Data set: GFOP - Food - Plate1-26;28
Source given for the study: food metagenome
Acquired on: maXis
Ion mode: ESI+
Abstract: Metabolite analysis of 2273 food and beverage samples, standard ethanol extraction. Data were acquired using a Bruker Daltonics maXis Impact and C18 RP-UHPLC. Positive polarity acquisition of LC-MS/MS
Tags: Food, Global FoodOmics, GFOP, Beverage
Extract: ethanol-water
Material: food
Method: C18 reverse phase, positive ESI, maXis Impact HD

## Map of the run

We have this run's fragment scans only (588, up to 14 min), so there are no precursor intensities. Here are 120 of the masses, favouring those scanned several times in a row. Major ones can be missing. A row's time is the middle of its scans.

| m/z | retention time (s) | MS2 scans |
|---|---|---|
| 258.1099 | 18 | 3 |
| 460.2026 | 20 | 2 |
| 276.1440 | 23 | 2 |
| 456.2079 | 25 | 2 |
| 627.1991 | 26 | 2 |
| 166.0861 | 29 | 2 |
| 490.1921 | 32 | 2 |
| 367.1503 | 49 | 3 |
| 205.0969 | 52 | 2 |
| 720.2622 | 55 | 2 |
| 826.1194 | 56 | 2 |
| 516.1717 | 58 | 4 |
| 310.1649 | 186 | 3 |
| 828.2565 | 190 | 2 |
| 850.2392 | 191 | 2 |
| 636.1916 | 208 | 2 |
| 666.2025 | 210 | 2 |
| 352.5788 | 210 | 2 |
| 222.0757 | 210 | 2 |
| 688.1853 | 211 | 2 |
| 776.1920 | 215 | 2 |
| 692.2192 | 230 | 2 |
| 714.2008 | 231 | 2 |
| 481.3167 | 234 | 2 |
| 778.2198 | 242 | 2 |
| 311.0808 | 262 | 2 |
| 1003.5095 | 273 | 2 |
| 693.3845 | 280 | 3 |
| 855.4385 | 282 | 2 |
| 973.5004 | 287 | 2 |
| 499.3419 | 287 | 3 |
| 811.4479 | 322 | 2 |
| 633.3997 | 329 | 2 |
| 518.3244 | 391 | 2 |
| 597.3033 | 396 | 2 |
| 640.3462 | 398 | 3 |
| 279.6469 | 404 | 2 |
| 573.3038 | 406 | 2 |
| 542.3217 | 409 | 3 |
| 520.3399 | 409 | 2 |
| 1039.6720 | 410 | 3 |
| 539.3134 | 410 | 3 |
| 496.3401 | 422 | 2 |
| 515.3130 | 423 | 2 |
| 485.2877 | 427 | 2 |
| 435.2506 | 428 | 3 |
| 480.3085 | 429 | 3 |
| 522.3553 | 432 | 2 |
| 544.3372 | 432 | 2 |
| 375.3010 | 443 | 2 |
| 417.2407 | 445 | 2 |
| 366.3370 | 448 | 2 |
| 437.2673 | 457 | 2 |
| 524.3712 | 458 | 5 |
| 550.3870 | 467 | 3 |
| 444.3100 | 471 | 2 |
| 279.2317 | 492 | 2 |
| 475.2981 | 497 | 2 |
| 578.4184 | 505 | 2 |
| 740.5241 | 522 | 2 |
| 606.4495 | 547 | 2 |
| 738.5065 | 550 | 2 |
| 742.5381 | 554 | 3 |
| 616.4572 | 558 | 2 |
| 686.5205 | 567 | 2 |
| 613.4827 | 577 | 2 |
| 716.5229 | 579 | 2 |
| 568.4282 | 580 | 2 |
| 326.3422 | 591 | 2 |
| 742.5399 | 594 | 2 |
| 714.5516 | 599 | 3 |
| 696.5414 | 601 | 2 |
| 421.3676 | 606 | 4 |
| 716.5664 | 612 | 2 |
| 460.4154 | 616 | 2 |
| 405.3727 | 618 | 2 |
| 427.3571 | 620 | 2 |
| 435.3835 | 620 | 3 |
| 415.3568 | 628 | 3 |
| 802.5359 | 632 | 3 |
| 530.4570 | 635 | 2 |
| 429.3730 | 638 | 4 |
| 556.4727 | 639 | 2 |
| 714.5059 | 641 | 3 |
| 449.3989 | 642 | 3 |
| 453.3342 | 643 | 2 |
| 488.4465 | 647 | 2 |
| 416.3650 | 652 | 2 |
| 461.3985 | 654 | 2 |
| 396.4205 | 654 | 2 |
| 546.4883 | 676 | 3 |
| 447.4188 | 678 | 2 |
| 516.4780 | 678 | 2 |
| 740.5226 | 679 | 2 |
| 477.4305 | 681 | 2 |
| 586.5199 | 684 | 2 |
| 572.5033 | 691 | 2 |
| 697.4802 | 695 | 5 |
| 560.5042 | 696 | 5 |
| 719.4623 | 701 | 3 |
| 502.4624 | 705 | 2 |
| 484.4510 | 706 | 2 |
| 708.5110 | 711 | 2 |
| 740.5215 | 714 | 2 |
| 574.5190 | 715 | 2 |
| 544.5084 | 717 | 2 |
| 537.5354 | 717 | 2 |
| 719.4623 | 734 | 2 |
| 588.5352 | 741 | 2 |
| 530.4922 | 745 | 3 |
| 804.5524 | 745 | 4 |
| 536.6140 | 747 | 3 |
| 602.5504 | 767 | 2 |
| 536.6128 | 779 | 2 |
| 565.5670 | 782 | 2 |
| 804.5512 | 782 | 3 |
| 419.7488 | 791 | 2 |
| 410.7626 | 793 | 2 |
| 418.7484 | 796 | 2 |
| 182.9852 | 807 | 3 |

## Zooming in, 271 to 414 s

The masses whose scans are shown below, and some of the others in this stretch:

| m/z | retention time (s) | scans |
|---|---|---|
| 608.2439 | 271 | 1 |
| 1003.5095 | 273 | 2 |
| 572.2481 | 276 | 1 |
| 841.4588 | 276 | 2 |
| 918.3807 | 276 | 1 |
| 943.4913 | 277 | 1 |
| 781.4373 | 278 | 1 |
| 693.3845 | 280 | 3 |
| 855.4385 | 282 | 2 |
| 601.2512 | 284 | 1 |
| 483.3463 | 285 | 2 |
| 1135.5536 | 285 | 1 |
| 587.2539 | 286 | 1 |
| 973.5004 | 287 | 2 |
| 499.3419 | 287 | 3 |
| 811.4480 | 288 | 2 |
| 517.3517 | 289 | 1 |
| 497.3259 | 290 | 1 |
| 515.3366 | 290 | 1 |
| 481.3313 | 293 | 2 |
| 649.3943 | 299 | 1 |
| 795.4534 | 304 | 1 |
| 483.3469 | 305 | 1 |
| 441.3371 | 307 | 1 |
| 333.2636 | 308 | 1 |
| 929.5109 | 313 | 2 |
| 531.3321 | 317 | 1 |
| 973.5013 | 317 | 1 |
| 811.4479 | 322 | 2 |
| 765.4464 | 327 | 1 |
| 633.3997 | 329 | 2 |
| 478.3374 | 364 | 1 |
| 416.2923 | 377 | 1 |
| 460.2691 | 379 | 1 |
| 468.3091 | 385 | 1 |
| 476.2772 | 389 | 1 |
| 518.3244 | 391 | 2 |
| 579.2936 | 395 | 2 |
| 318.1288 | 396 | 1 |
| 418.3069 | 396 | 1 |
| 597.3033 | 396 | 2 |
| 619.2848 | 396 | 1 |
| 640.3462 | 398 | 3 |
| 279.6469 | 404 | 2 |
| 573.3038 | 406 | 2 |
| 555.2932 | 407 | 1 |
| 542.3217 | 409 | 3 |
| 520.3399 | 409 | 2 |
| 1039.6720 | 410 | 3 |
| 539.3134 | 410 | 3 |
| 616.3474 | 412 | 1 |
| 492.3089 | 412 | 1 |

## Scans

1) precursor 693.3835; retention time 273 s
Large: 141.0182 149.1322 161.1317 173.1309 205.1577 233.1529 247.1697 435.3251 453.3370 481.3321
C37H57O12+; most likely C37H56O12 as [M+H]+. No structure assigned. (p = 0.94).
Assigned peaks: 141.0182 = C6H5O4+; 149.1322 = C11H17+; 161.1317 = C12H17+; 205.1577 = C14H21O+; 233.1529 = C15H21O2+; 247.1697 = C16H23O2+; 435.3251 = C30H43O2+; 453.3370 = C30H45O3+; 481.3321 = C31H45O4+

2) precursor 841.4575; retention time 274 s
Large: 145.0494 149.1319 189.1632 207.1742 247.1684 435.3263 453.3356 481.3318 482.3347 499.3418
[M+H]+ of C43H68O16; a weak lead is COC(=O)C1(C)CCC2(C(=O)OC3OC(CO)C(O)C(O)C3O)CCC3(C)C(=CCC4C5(C)CCC(OC6OC(CO)C(O)C(O)C6O)C(C)(CO)C5CCC43C)C2C1 or something close to it. (p = 0.52). Likely class: Prenol lipids.
Assigned peaks: 145.0494 = C6H9O4+; 149.1319 = C11H17+; 189.1632 = C14H21+; 207.1742 = C14H23O+; 247.1684 = C16H23O2+; 435.3263 = C30H43O2+; 453.3356 = C30H45O3+; 481.3318 = C31H45O4+; 499.3418 = C31H47O5+
Structure candidates for C43H68O16 [M+H]+, most likely first: COC(=O)C1(C)CCC2(C(=O)OC3OC(CO)C(O)C(O)C3O)CCC3(C)C(=CCC4C5(C)CCC(OC6OC(CO)C(O)C(O)C6O)C(C)(CO)C5CCC43C)C2C1 (25%); CC(=O)C12CCC(C)(C)CC1C1=CCC3C4(C)CC(O)C(OC5OC(CO)C(O)C(O)C5OC5OC(CO)C(O)C(O)C5O)C(C)(C(=O)O)C4CCC3(C)C1(CO)CC2 (4%); something else (71%)

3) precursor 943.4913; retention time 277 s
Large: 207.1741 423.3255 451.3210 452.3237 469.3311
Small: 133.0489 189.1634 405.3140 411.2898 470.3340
Ion formula C47H75O19+; adduct and structure open. (p = 0.98).
Assigned peaks: 133.0489 = C5H9O4+; 189.1634 = C14H21+; 207.1741 = C14H23O+; 405.3140 = C29H41O+; 411.2898 = C27H39O3+; 423.3255 = C29H43O2+; 451.3210 = C30H43O3+; 469.3311 = C30H45O4+

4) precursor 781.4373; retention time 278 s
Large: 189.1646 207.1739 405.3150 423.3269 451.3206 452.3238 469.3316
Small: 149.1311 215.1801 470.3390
C41H65O14+; most likely C41H64O14 as [M+H]+. No structure assigned. (p = 0.90).
Assigned peaks: 207.1739 = C14H23O+; 215.1801 = C16H23+; 405.3150 = C29H41O+; 423.3269 = C29H43O2+; 451.3206 = C30H43O3+; 469.3316 = C30H45O4+; 470.3390 = C30H46O4+•

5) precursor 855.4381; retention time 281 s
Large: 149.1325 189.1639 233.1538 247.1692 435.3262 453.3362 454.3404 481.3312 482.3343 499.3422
C43H67O17+; most likely C43H66O17 as [M+H]+. No structure assigned. (p = 0.96).
Assigned peaks: 149.1325 = C11H17+; 189.1639 = C14H21+; 233.1538 = C15H21O2+; 247.1692 = C16H23O2+; 435.3262 = C30H43O2+; 453.3362 = C30H45O3+; 481.3312 = C31H45O4+; 499.3422 = C31H47O5+
Structure candidates for C43H66O17 [M+H]+, most likely first: COC(=O)C1(C)CCC2(C(=O)OC3OC(CO)C(O)C(O)C3O)CCC3(C)C(=CCC4C5(C)CCC(OC6OC(C(=O)O)C(O)C(O)C6O)C(C)(CO)C5CCC43C)C2C1 (in silico) (11%); something else (89%)

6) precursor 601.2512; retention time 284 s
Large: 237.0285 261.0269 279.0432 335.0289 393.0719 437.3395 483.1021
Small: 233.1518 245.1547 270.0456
Unassigned.

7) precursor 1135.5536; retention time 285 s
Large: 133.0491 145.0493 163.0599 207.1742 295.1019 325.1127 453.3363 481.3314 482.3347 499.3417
[M+H]+ of C54H86O25; a weak lead is COC(=O)C1(C)CCC2(C(=O)OC3OC(CO)C(O)C(O)C3O)CCC3(C)C(=CCC4C5(C)CCC(OC6OCC(O)C(OC7OC(CO)C(O)C(O)C7OC7OC(CO)C(O)C(O)C7O)C6O)C(C)(CO)C5CCC43C)C2C1 or something close to it. (p = 0.52). Likely class: Prenol lipids.
Assigned peaks: 133.0491 = C5H9O4+; 145.0493 = C6H9O4+; 163.0599 = C6H11O5+; 207.1742 = C14H23O+; 295.1019 = C11H19O9+; 325.1127 = C12H21O10+; 453.3363 = C30H45O3+; 481.3314 = C31H45O4+; 499.3417 = C31H47O5+

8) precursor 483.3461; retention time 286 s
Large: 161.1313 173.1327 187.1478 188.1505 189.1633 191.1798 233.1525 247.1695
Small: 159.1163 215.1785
Ion formula C31H47O4+; adduct and structure open. (p = 1.00). Likely class: Prenol lipids.
Assigned peaks: 159.1163 = C12H15+; 173.1327 = C13H17+; 187.1478 = C14H19+; 189.1633 = C14H21+; 191.1798 = C14H23+; 215.1785 = C16H23+; 233.1525 = C15H21O2+; 247.1695 = C16H23O2+

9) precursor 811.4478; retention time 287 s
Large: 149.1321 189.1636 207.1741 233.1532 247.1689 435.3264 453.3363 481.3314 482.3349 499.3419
[M+H]+ of C42H66O15; a weak lead is Esculentoside C, COC(=O)C1(C)CCC2(C(=O)O)CCC3(C)C(=CCC4C5(C)CCC(OC6OCC(OC7OC(CO)C(O)C(O)C7O)C(O)C6O)C(C)(CO)C5CCC43C)C2C1 or something close to it. (p = 0.52). Likely class: Prenol lipids.
Assigned peaks: 149.1321 = C11H17+; 189.1636 = C14H21+; 207.1741 = C14H23O+; 233.1532 = C15H21O2+; 247.1689 = C16H23O2+; 435.3264 = C30H43O2+; 453.3363 = C30H45O3+; 481.3314 = C31H45O4+; 499.3419 = C31H47O5+
Structure candidates for C42H66O15 [M+H]+, most likely first: Esculentoside C, COC(=O)C1(C)CCC2(C(=O)O)CCC3(C)C(=CCC4C5(C)CCC(OC6OCC(OC7OC(CO)C(O)C(O)C7O)C(O)C6O)C(C)(CO)C5CCC43C)C2C1 (13%); COC(=O)C1(C)CCC2(C(=O)OC3OC(CO)C(O)C(O)C3O)CCC3(C)C(=CCC4C5(C)CCC(OC6OCC(O)C(O)C6O)C(C)(CO)C5CCC43C)C2C1 (13%); COC(=O)C1(C)CCC2(C(=O)O)CCC3(C)C(=CCC4C5(C)CCC(OC6OCC(O)C(O)C6OC6OC(CO)C(O)C(O)C6O)C(C)(CO)C5CCC43C)C2C1 (7%); something else (67%)

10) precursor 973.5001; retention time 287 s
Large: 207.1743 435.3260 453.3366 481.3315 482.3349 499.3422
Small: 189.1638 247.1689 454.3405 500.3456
C48H77O20+; most likely C48H76O20 as [M+H]+. No structure assigned. (p = 0.98). Likely class: Prenol lipids.
Assigned peaks: 189.1638 = C14H21+; 207.1743 = C14H23O+; 247.1689 = C16H23O2+; 435.3260 = C30H43O2+; 453.3366 = C30H45O3+; 481.3315 = C31H45O4+; 499.3422 = C31H47O5+
Structure candidates for C48H76O20 [M+H]+, most likely first: Esculentoside L, COC(=O)C1(C)CCC2(C(=O)OC3OC(CO)C(O)C(O)C3O)CCC3(C)C(=CCC4C5(C)CCC(OC6OCC(OC7OC(CO)C(O)C(O)C7O)C(O)C6O)C(C)(CO)C5CCC43C)C2C1 (15%); COC(=O)C1(C)CCC2(C(=O)OC3OC(CO)C(O)C(O)C3O)CCC3(C)C(=CCC4C5(C)CCC(OC6OCC(O)C(OC7OC(CO)C(O)C(O)C7O)C6O)C(C)(CO)C5CCC43C)C2C1 (3%); COC(=O)C1(C)CCC2(C(=O)OC3OC(CO)C(O)C(O)C3O)CCC3(C)C(=CCC4C5(C)CCC(OC6OCC(O)C(O)C6OC6OC(CO)C(O)C(O)C6O)C(C)(CO)C5CCC43C)C2C1 (3%); something else (79%)

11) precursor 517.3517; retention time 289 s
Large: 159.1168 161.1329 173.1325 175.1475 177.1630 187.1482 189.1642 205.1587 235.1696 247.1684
C31H49O6+; most likely C31H48O6 as [M+H]+. No structure assigned. (p = 0.92).
Assigned peaks: 159.1168 = C12H15+; 161.1329 = C12H17+; 173.1325 = C13H17+; 175.1475 = C13H19+; 177.1630 = C13H21+; 187.1482 = C14H19+; 189.1642 = C14H21+; 205.1587 = C14H21O+; 235.1696 = C15H23O2+; 247.1684 = C16H23O2+
Structure candidates for C31H48O6 [M+H]+, most likely first: phytolaccagenic acid, COC(=O)C1(C)CCC2(C(=O)O)CCC3(C)C(=CCC4C5(C)CCC(O)C(C)(CO)C5CCC43C)C2C1 (26%); COC(=O)C1(C)C(O)CCC2(C)C1CCC1(C)C2CC=C2C3CC(C)(CO)CCC3(C(=O)O)CCC21C (5%); something else (69%)

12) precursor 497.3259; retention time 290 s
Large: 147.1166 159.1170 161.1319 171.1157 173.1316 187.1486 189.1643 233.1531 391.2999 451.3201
Ion formula C31H45O5+; adduct and structure open. (p = 0.95).
Assigned peaks: 147.1166 = C11H15+; 159.1170 = C12H15+; 161.1319 = C12H17+; 171.1157 = C13H15+; 173.1316 = C13H17+; 187.1486 = C14H19+; 189.1643 = C14H21+; 233.1531 = C15H21O2+; 391.2999 = C28H39O+; 451.3201 = C30H43O3+ (CH2O2 lost)

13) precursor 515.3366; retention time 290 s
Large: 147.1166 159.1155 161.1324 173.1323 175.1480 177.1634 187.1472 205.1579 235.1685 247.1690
Ion formula C31H47O6+; adduct and structure open. (p = 0.92).
Assigned peaks: 147.1166 = C11H15+; 161.1324 = C12H17+; 173.1323 = C13H17+; 175.1480 = C13H19+; 177.1634 = C13H21+; 187.1472 = C14H19+; 205.1579 = C14H21O+; 235.1685 = C15H23O2+; 247.1690 = C16H23O2+

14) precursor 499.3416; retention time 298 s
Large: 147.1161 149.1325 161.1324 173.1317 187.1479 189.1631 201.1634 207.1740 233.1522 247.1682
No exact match. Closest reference: arjunic acid, CC1(C)CCC2(C(=O)O)CCC3(C)C(=CCC4C5(C)CC(O)C(O)C(C)(C)C5CCC43C)C2C1O ([M+H-H2O]+ 471.3469), shifted by +27.9949 (+CO). Ion formula C31H47O5+. The link is tentative.
Assigned peaks: 147.1161 = C11H15+; 149.1325 = C11H17+; 161.1324 = C12H17+; 173.1317 = C13H17+; 187.1479 = C14H19+; 189.1631 = C14H21+; 201.1634 = C15H21+; 247.1682 = C16H23O2+

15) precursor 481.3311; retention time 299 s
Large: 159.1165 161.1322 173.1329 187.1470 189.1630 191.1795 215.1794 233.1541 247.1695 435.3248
Ion formula C31H45O4+; adduct and structure open. (p = 0.98).
Assigned peaks: 159.1165 = C12H15+; 161.1322 = C12H17+; 173.1329 = C13H17+; 187.1470 = C14H19+; 189.1630 = C14H21+; 191.1795 = C14H23+; 215.1794 = C16H23+; 233.1541 = C15H21O2+; 247.1695 = C16H23O2+; 435.3248 = C30H43O2+ (CH2O2 lost)

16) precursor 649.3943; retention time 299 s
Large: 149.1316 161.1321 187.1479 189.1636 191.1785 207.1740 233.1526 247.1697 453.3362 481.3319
Ion formula probably C36H57O10+. A better scan would help confirm this. (p = 0.52).
Assigned peaks: 149.1316 = C11H17+; 161.1321 = C12H17+; 187.1479 = C14H19+; 189.1636 = C14H21+; 191.1785 = C14H23+; 207.1740 = C14H23O+; 233.1526 = C15H21O2+; 247.1697 = C16H23O2+; 453.3362 = C30H45O3+; 481.3319 = C31H45O4+

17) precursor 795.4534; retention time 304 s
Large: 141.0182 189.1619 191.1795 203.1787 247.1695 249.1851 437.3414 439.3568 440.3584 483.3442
[M+H]+ of C42H66O14; probably Wedelin, CC1(C)CCC2(C(=O)OC3OC(CO)C(O)C(O)C3O)CCC3(C)C(=CCC4C5(C)CCC(OC6OC(C(=O)O)C(O)C(O)C6O)C(C)(C)C5CCC43C)C2C1 or a near isomer. (p = 0.84). Likely class: Prenol lipids.
Assigned peaks: 141.0182 = C6H5O4+; 191.1795 = C14H23+; 203.1787 = C15H23+; 247.1695 = C16H23O2+; 249.1851 = C16H25O2+; 437.3414 = C30H45O2+; 439.3568 = C30H47O2+; 483.3442 = C31H47O4+
Structure candidates for C42H66O14 [M+H]+, most likely first: Wedelin, CC1(C)CCC2(C(=O)OC3OC(CO)C(O)C(O)C3O)CCC3(C)C(=CCC4C5(C)CCC(OC6OC(C(=O)O)C(O)C(O)C6O)C(C)(C)C5CCC43C)C2C1 (20%); Zingibroside R1, CC1(C)CCC2(C(=O)O)CCC3(C)C(=CCC4C5(C)CCC(OC6OC(C(=O)O)C(O)C(O)C6OC6OC(CO)C(O)C(O)C6O)C(C)(C)C5CCC43C)C2C1 (11%); CC1CCC2(C(=O)OC3OC(CO)C(O)C(O)C3O)CCC3(C)C(=CCC4C5(C)CCC(OC6OC(C(=O)O)C(O)C(O)C6O)C(C)(C)C5CCC43C)C2C1C (4%); CC1(C)CCC2(C(=O)OC3OC(C(=O)O)C(O)C(O)C3O)CCC3(C)C(=CCC4C5(C)CCC(OC6OC(CO)C(O)C(O)C6O)C(C)(C)C5CCC43C)C2C1 (in silico) (3%); CC1(C)CCC2(C(=O)O)CCC3(C)C(=CCC4C5(C)CCC(OC6OC(C(=O)O)C(O)C(OC7OC(CO)C(O)C(O)C7O)C6O)C(C)(C)C5CCC43C)C2C1 (3%); something else (59%)

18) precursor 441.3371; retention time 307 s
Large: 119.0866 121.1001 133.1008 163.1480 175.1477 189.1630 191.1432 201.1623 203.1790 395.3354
Fragments with one fitting formula: 163.1480 C12H19+, 133.1008 C10H13+.

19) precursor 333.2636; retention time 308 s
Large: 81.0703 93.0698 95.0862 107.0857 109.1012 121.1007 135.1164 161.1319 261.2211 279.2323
C18H37O5+; most likely C18H36O5 as [M+H]+. No structure assigned. (p = 0.95). Likely class: Fatty Acyls.
Assigned peaks: 81.0703 = C6H9+; 93.0698 = C7H9+; 95.0862 = C7H11+; 107.0857 = C8H11+; 109.1012 = C8H13+; 121.1007 = C9H13+; 135.1164 = C10H15+; 161.1319 = C12H17+; 261.2211 = C18H29O+; 279.2323 = C18H31O2+ (3 H2O lost)

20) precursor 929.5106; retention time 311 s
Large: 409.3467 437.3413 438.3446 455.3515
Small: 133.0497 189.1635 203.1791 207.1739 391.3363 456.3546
C47H77O18+; most likely C47H76O18 as [M+H]+. No structure assigned. (p = 0.96). Likely class: Prenol lipids.
Assigned peaks: 133.0497 = C5H9O4+; 189.1635 = C14H21+; 203.1791 = C15H23+; 207.1739 = C14H23O+; 391.3363 = C29H43+; 409.3467 = C29H45O+; 437.3413 = C30H45O2+; 455.3515 = C30H47O3+
Structure candidates for C47H76O18 [M+H]+, most likely first: Medicoside F, CC1(C)CCC2(C(=O)OC3OC(CO)C(O)C(O)C3O)CCC3(C)C(=CCC4C5(C)CCC(OC6OCC(O)C(O)C6OC6OC(CO)C(O)C(O)C6O)C(C)(CO)C5CCC43C)C2C1 (4%); CC1(C)CCC2(C(=O)O)CCC3(C)C(=CCC4C5(C)CCC(OC6OCC(O)C(O)C6OC6OC(CO)C(O)C(OC7OC(CO)C(O)C(O)C7O)C6O)C(C)(CO)C5CCC43C)C2C1 (4%); CC1(C)CCC2(C(=O)O)CCC3(C)C(=CCC4C5(C)CCC(OC6OCC(OC7OC(CO)C(OC8OC(CO)C(O)C(O)C8O)C(O)C7O)C(O)C6O)C(C)(CO)C5CCC43C)C2C1 (4%); something else (88%)

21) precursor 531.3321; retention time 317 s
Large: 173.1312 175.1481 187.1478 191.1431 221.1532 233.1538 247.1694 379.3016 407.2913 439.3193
C31H47O7+; most likely C31H46O7 as [M+H]+. No structure assigned. (p = 0.71).
Assigned peaks: 175.1481 = C13H19+; 187.1478 = C14H19+; 191.1431 = C13H19O+; 221.1532 = C14H21O2+; 233.1538 = C15H21O2+; 247.1694 = C16H23O2+; 439.3193 = C29H43O3+ (C2H4O4 lost)
Structure candidates for C31H46O7 [M+H]+, most likely first: CC(=O)OC1CCC2(C)C(CCC3(C)C2CCC2C4C(C(C)=O)CCC4(C(=O)O)CCC23C)C1(C)C(=O)O (37%); something else (63%)

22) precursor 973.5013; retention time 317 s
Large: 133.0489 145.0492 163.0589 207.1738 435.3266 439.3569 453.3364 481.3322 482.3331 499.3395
C48H77O20+; most likely C48H76O20 as [M+H]+. No structure assigned. (p = 0.96). Likely class: Prenol lipids.
Assigned peaks: 133.0489 = C5H9O4+; 145.0492 = C6H9O4+; 163.0589 = C6H11O5+; 207.1738 = C14H23O+; 435.3266 = C30H43O2+; 439.3569 = C30H47O2+; 453.3364 = C30H45O3+; 481.3322 = C31H45O4+; 499.3395 = C31H47O5+
Structure candidates for C48H76O20 [M+H]+, most likely first: Esculentoside L, COC(=O)C1(C)CCC2(C(=O)OC3OC(CO)C(O)C(O)C3O)CCC3(C)C(=CCC4C5(C)CCC(OC6OCC(OC7OC(CO)C(O)C(O)C7O)C(O)C6O)C(C)(CO)C5CCC43C)C2C1 (15%); COC(=O)C1(C)CCC2(C(=O)OC3OC(CO)C(O)C(O)C3O)CCC3(C)C(=CCC4C5(C)CCC(OC6OCC(O)C(OC7OC(CO)C(O)C(O)C7O)C6O)C(C)(CO)C5CCC43C)C2C1 (3%); COC(=O)C1(C)CCC2(C(=O)OC3OC(CO)C(O)C(O)C3O)CCC3(C)C(=CCC4C5(C)CCC(OC6OCC(O)C(O)C6OC6OC(CO)C(O)C(O)C6O)C(C)(CO)C5CCC43C)C2C1 (3%); something else (79%)

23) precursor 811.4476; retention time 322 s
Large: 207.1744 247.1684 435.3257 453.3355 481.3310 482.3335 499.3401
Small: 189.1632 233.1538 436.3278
[M+H]+ of C42H66O15; a weak lead is Esculentoside C, COC(=O)C1(C)CCC2(C(=O)O)CCC3(C)C(=CCC4C5(C)CCC(OC6OCC(OC7OC(CO)C(O)C(O)C7O)C(O)C6O)C(C)(CO)C5CCC43C)C2C1 or something close to it. (p = 0.52). Likely class: Prenol lipids.
Assigned peaks: 189.1632 = C14H21+; 207.1744 = C14H23O+; 233.1538 = C15H21O2+; 247.1684 = C16H23O2+; 435.3257 = C30H43O2+; 453.3355 = C30H45O3+; 481.3310 = C31H45O4+; 499.3401 = C31H47O5+
Structure candidates for C42H66O15 [M+H]+, most likely first: Esculentoside C, COC(=O)C1(C)CCC2(C(=O)O)CCC3(C)C(=CCC4C5(C)CCC(OC6OCC(OC7OC(CO)C(O)C(O)C7O)C(O)C6O)C(C)(CO)C5CCC43C)C2C1 (13%); COC(=O)C1(C)CCC2(C(=O)OC3OC(CO)C(O)C(O)C3O)CCC3(C)C(=CCC4C5(C)CCC(OC6OCC(O)C(O)C6O)C(C)(CO)C5CCC43C)C2C1 (13%); COC(=O)C1(C)CCC2(C(=O)O)CCC3(C)C(=CCC4C5(C)CCC(OC6OCC(O)C(O)C6OC6OC(CO)C(O)C(O)C6O)C(C)(CO)C5CCC43C)C2C1 (7%); something else (67%)

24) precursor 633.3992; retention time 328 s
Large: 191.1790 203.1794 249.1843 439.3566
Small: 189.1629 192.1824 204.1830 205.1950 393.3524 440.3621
[M+H]+ of C36H56O9; probably Calenduloside E, CC1(C)CCC2(C(=O)O)CCC3(C)C(=CCC4C5(C)CCC(OC6OC(C(=O)O)C(O)C(O)C6O)C(C)(C)C5CCC43C)C2C1 or a near isomer. (p = 0.79). Likely class: Prenol lipids.
Assigned peaks: 189.1629 = C14H21+; 191.1790 = C14H23+; 203.1794 = C15H23+; 205.1950 = C15H25+; 249.1843 = C16H25O2+; 393.3524 = C29H45+; 439.3566 = C30H47O2+

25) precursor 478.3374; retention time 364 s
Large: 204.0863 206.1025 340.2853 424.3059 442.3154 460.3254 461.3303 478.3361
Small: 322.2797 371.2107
C24H48NO8+; most likely C24H47NO8 as [M+H]+. No structure assigned. (p = 0.94).
Assigned peaks: 204.0863 = C8H14NO5+; 206.1025 = C8H16NO5+; 340.2853 = C20H38NO3+; 424.3059 = C24H42NO5+ (3 H2O lost); 442.3154 = C24H44NO6+ (2 H2O lost); 460.3254 = C24H46NO7+ (H2O lost); 478.3361 = C24H48NO8+ (precursor)

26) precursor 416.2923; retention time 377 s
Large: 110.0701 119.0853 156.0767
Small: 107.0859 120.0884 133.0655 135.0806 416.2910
C24H38N3O3+; most likely C24H37N3O3 as [M+H]+. No structure assigned. (p = 0.94). Likely class: Carboxylic acids and derivatives.
Assigned peaks: 107.0859 = C8H11+; 119.0853 = C9H11+; 133.0655 = C9H9O+; 135.0806 = C9H11O+; 156.0767 = C6H10N3O2+; 416.2910 = C24H38N3O3+ (precursor)

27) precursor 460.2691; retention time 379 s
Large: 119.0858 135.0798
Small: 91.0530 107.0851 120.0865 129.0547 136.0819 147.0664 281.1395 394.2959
Ion formula probably C26H38NO6+. A better scan would help confirm this. (p = 0.70).
Assigned peaks: 107.0851 = C8H11+; 119.0858 = C9H11+; 129.0547 = C6H9O3+; 135.0798 = C9H11O+

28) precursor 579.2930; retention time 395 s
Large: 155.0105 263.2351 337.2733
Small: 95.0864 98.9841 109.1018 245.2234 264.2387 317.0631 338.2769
Ion formula probably C27H48O11P+. (p = 0.80). Likely class: Glycerophospholipids.
Assigned peaks: 98.9841 = H4O4P+; 109.1018 = C8H13+; 155.0105 = C3H8O5P+; 317.0631 = C9H18O10P+; 337.2733 = C21H37O3+

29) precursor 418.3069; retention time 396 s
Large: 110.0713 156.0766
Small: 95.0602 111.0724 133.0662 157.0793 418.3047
C24H40N3O3+; most likely C24H39N3O3 as [M+H]+. No structure assigned. (p = 0.99).
Assigned peaks: 110.0713 = C5H8N3+; 156.0766 = C6H10N3O2+; 418.3047 = C24H40N3O3+ (precursor)

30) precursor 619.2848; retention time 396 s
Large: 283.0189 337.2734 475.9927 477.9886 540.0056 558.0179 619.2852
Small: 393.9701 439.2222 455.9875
Ion formula C27H49NaO12P+; adduct and structure open. A better scan would help confirm this. Much of the strong signal is not assigned to this ion.

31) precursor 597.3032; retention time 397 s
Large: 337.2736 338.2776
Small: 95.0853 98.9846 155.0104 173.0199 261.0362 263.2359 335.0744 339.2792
Tentatively the lipid LPI 18:2 (C27H49O12P, [M+H]+). (p = 0.67).
Assigned peaks: 98.9846 = H4O4P+; 155.0104 = C3H8O5P+; 173.0199 = C3H10O6P+; 263.2359 = C18H31O+; 335.0744 = C9H20O11P+; 337.2736 = C21H37O3+

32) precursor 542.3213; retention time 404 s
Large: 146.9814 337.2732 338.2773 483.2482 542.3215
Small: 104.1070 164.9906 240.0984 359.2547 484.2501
C26H50NNaO7P+; most likely C26H50NO7P as [M+Na]+. No structure assigned. (p = 0.99). Likely class: Glycerophospholipids.
Assigned peaks: 104.1070 = C5H14NO+; 146.9814 = C2H5NaO4P+; 337.2732 = C21H37O3+; 359.2547 = C21H36NaO3+; 483.2482 = C23H41NaO7P+ (C3H9N lost)

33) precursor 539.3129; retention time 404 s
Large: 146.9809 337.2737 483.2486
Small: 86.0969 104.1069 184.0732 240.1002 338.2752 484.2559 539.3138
Precursor loses C4H8 to 483.2486. Fragments with one fitting formula: 104.1069 C5H14NO+, 86.0969 C5H12N+.

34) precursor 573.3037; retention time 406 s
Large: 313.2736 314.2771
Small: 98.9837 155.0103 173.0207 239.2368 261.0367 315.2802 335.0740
Probably LPI 16:0, C25H49O12P, as [M+H]+. (p = 0.90).
Assigned peaks: 155.0103 = C3H8O5P+; 313.2736 = C19H37O3+

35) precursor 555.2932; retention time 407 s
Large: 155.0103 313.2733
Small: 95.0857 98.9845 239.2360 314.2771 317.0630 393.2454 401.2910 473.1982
Appears at about the same time as scan 34, and the two masses fit one molecule, C25H49O12P, as [M+H]+ there and [M+H-H2O]+ here. Probably LPI 16:0, C25H49O12P, as [M+H-H2O]+. (p = 0.74).
Assigned peaks: 95.0857 = C7H11+; 98.9845 = H4O4P+; 155.0103 = C3H8O5P+; 239.2360 = C16H31O+; 313.2733 = C19H37O3+; 317.0630 = C9H18O10P+

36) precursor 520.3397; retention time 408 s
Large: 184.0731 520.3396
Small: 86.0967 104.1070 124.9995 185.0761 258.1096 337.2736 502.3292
Elutes with scan 32, and together they fit one molecule, C26H50NO7P, as [M+Na]+ there and [M+H]+ here. Fragments are those of a lysophosphatidylcholine. Mass fits LPC 18:2, C26H50NO7P, as [M+H]+. The chain is known only by its carbons and double bonds.
Assigned peaks: 104.1070 = C5H14NO+; 124.9995 = C2H6O4P+; 184.0731 = C5H15NO4P+; 502.3292 = C26H49NO6P+ (H2O lost); 520.3396 = C26H51NO7P+ (precursor)

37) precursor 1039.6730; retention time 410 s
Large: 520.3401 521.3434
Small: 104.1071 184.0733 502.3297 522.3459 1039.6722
Elutes with scan 36, and together they fit one molecule, C26H50NO7P, as [M+H]+ there and [2M+H]+ here. The ion is then C52H101N2O14P2+.

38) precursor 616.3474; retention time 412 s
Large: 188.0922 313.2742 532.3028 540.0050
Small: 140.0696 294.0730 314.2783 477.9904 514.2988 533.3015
C27H55NO12P+; most likely C27H54NO12P as [M+H]+. No structure assigned. (p = 0.80). Likely class: Glycerophospholipids. A better scan would help confirm this.
Assigned peaks: 140.0696 = C7H10NO2+; 188.0922 = C8H14NO4+; 294.0730 = C10H17NO7P+; 313.2742 = C19H37O3+; 514.2988 = C26H44NO9+; 532.3028 = C26H47NO8P+
Structure candidates for C27H54NO12P [M+H]+, most likely first: CCCCCCCCCCCCCCCC(=O)OCC(O)COP(=O)(O)OCCNCC1(O)OCC(O)C(O)C1O (18%); CCCCCCCCCCCCCCCC(=O)OC(CO)COP(=O)(O)OCCNCC1(O)OCC(O)C(O)C1O (8%); something else (74%)

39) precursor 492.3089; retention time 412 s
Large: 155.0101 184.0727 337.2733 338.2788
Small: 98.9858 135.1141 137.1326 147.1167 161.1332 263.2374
C24H47NO7P+; most likely C24H46NO7P as [M+H]+. No structure assigned. (p = 0.89). Likely class: Glycerophospholipids.
Assigned peaks: 137.1326 = C10H17+; 147.1167 = C11H15+; 155.0101 = C3H8O5P+; 161.1332 = C12H17+; 184.0727 = C5H15NO4P+; 263.2374 = C18H31O+; 337.2733 = C21H37O3+
Structure candidates for C24H46NO7P [M+H]+, most likely first: CCCCCC=CCC=CCCCCCCCC(=O)OCC(O)COP(=O)(O)OCCNC (in silico) (20%); something else (80%)

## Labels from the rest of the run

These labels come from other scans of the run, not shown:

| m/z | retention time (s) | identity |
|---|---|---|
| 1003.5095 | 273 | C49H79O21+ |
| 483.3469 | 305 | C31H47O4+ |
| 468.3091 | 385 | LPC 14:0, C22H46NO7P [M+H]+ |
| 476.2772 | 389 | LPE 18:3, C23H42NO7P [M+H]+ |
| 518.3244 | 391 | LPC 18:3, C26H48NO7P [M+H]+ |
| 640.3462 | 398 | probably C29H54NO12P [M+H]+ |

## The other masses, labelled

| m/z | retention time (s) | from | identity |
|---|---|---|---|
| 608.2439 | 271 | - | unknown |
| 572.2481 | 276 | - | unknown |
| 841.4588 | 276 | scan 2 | tentatively COC(=O)C1(C)CCC2(C(=O)OC3OC(CO)C(O)C(O)C3O)CCC3(C)C(=CCC4C5(C)CCC(OC6OC(CO)C(O)C(O)C6O)C(C)(CO)C5CCC43C)C2C1 or an isomer, C43H68O16 [M+H]+ |
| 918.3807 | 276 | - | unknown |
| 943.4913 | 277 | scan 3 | C47H75O19+ |
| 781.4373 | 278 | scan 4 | probably C41H64O14 [M+H]+ |
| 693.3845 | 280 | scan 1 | probably C37H56O12 [M+H]+ |
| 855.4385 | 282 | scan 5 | probably C43H66O17 [M+H]+ |
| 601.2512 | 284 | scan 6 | unknown |
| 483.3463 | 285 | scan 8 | C31H47O4+ |
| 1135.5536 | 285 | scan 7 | tentatively COC(=O)C1(C)CCC2(C(=O)OC3OC(CO)C(O)C(O)C3O)CCC3(C)C(=CCC4C5(C)CCC(OC6OCC(O)C(OC7OC(CO)C(O)C(O)C7OC7OC(CO)C(O)C(O)C7O)C6O)C(C)(CO)C5CCC43C)C2C1 or an isomer, C54H86O25 [M+H]+ |
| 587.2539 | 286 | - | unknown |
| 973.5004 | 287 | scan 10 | probably C48H76O20 [M+H]+ |
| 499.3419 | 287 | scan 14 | C31H47O5+ |
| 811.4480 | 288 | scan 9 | tentatively Esculentoside C or an isomer, C42H66O15 [M+H]+ |
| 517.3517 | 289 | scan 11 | probably C31H48O6 [M+H]+ |
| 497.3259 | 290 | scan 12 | C31H45O5+ |
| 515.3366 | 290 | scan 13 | C31H47O6+ |
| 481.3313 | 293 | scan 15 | C31H45O4+ |
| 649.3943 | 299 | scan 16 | tentatively C36H57O10+ |
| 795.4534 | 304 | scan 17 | likely Wedelin or an isomer, C42H66O14 [M+H]+ |
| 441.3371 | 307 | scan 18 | unknown |
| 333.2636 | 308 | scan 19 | probably C18H36O5 [M+H]+ |
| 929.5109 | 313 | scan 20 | probably C47H76O18 [M+H]+ |
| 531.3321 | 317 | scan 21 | probably C31H46O7 [M+H]+ |
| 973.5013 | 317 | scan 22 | probably C48H76O20 [M+H]+ |
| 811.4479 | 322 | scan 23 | tentatively Esculentoside C or an isomer, C42H66O15 [M+H]+ |
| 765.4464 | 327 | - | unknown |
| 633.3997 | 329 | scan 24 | likely Calenduloside E or an isomer, C36H56O9 [M+H]+ |
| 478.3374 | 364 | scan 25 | probably C24H47NO8 [M+H]+ |
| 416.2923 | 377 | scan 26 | probably C24H37N3O3 [M+H]+ |
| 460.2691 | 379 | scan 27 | tentatively C26H38NO6+ |
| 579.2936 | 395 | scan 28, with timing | probably [M+H-H2O]+ of the molecule that gives 597.3033 (tentatively LPI 18:2) |
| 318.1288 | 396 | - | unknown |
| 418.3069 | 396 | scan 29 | probably C24H39N3O3 [M+H]+ |
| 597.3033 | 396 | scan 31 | tentatively LPI 18:2, C27H49O12P [M+H]+ |
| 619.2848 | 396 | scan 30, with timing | probably [M+Na]+ of the molecule that gives 597.3033 (tentatively LPI 18:2) |
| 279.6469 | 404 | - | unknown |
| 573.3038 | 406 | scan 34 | likely LPI 16:0, C25H49O12P [M+H]+ |
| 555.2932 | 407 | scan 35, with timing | probably [M+H-H2O]+ of the molecule that gives 573.3038 (likely LPI 16:0) |
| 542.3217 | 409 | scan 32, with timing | probably [M+Na]+ of the molecule that gives 520.3399 (LPC 18:2) |
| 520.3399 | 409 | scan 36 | LPC 18:2, C26H50NO7P [M+H]+ |
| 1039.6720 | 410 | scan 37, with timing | probably [2M+H]+ of the molecule that gives 520.3399 (LPC 18:2) |
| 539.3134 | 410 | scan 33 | unknown |
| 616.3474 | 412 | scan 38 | probably C27H54NO12P [M+H]+ |
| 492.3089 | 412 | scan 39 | probably C24H46NO7P [M+H]+ |

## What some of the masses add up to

- At 396 s, 3 masses probably come from one molecule, tentatively LPI 18:2 (C27H49O12P): 597.3033 [M+H]+, 619.2848 [M+Na]+ and 579.2936 [M+H-H2O]+.
- At 406 s, 2 masses probably come from one molecule, likely LPI 16:0 (C25H49O12P): 573.3038 [M+H]+ and 555.2932 [M+H-H2O]+.
- At 409 s, 3 masses probably come from one molecule, LPC 18:2 (C26H50NO7P): 520.3399 [M+H]+, 542.3217 [M+Na]+ and 1039.6720 [2M+H]+.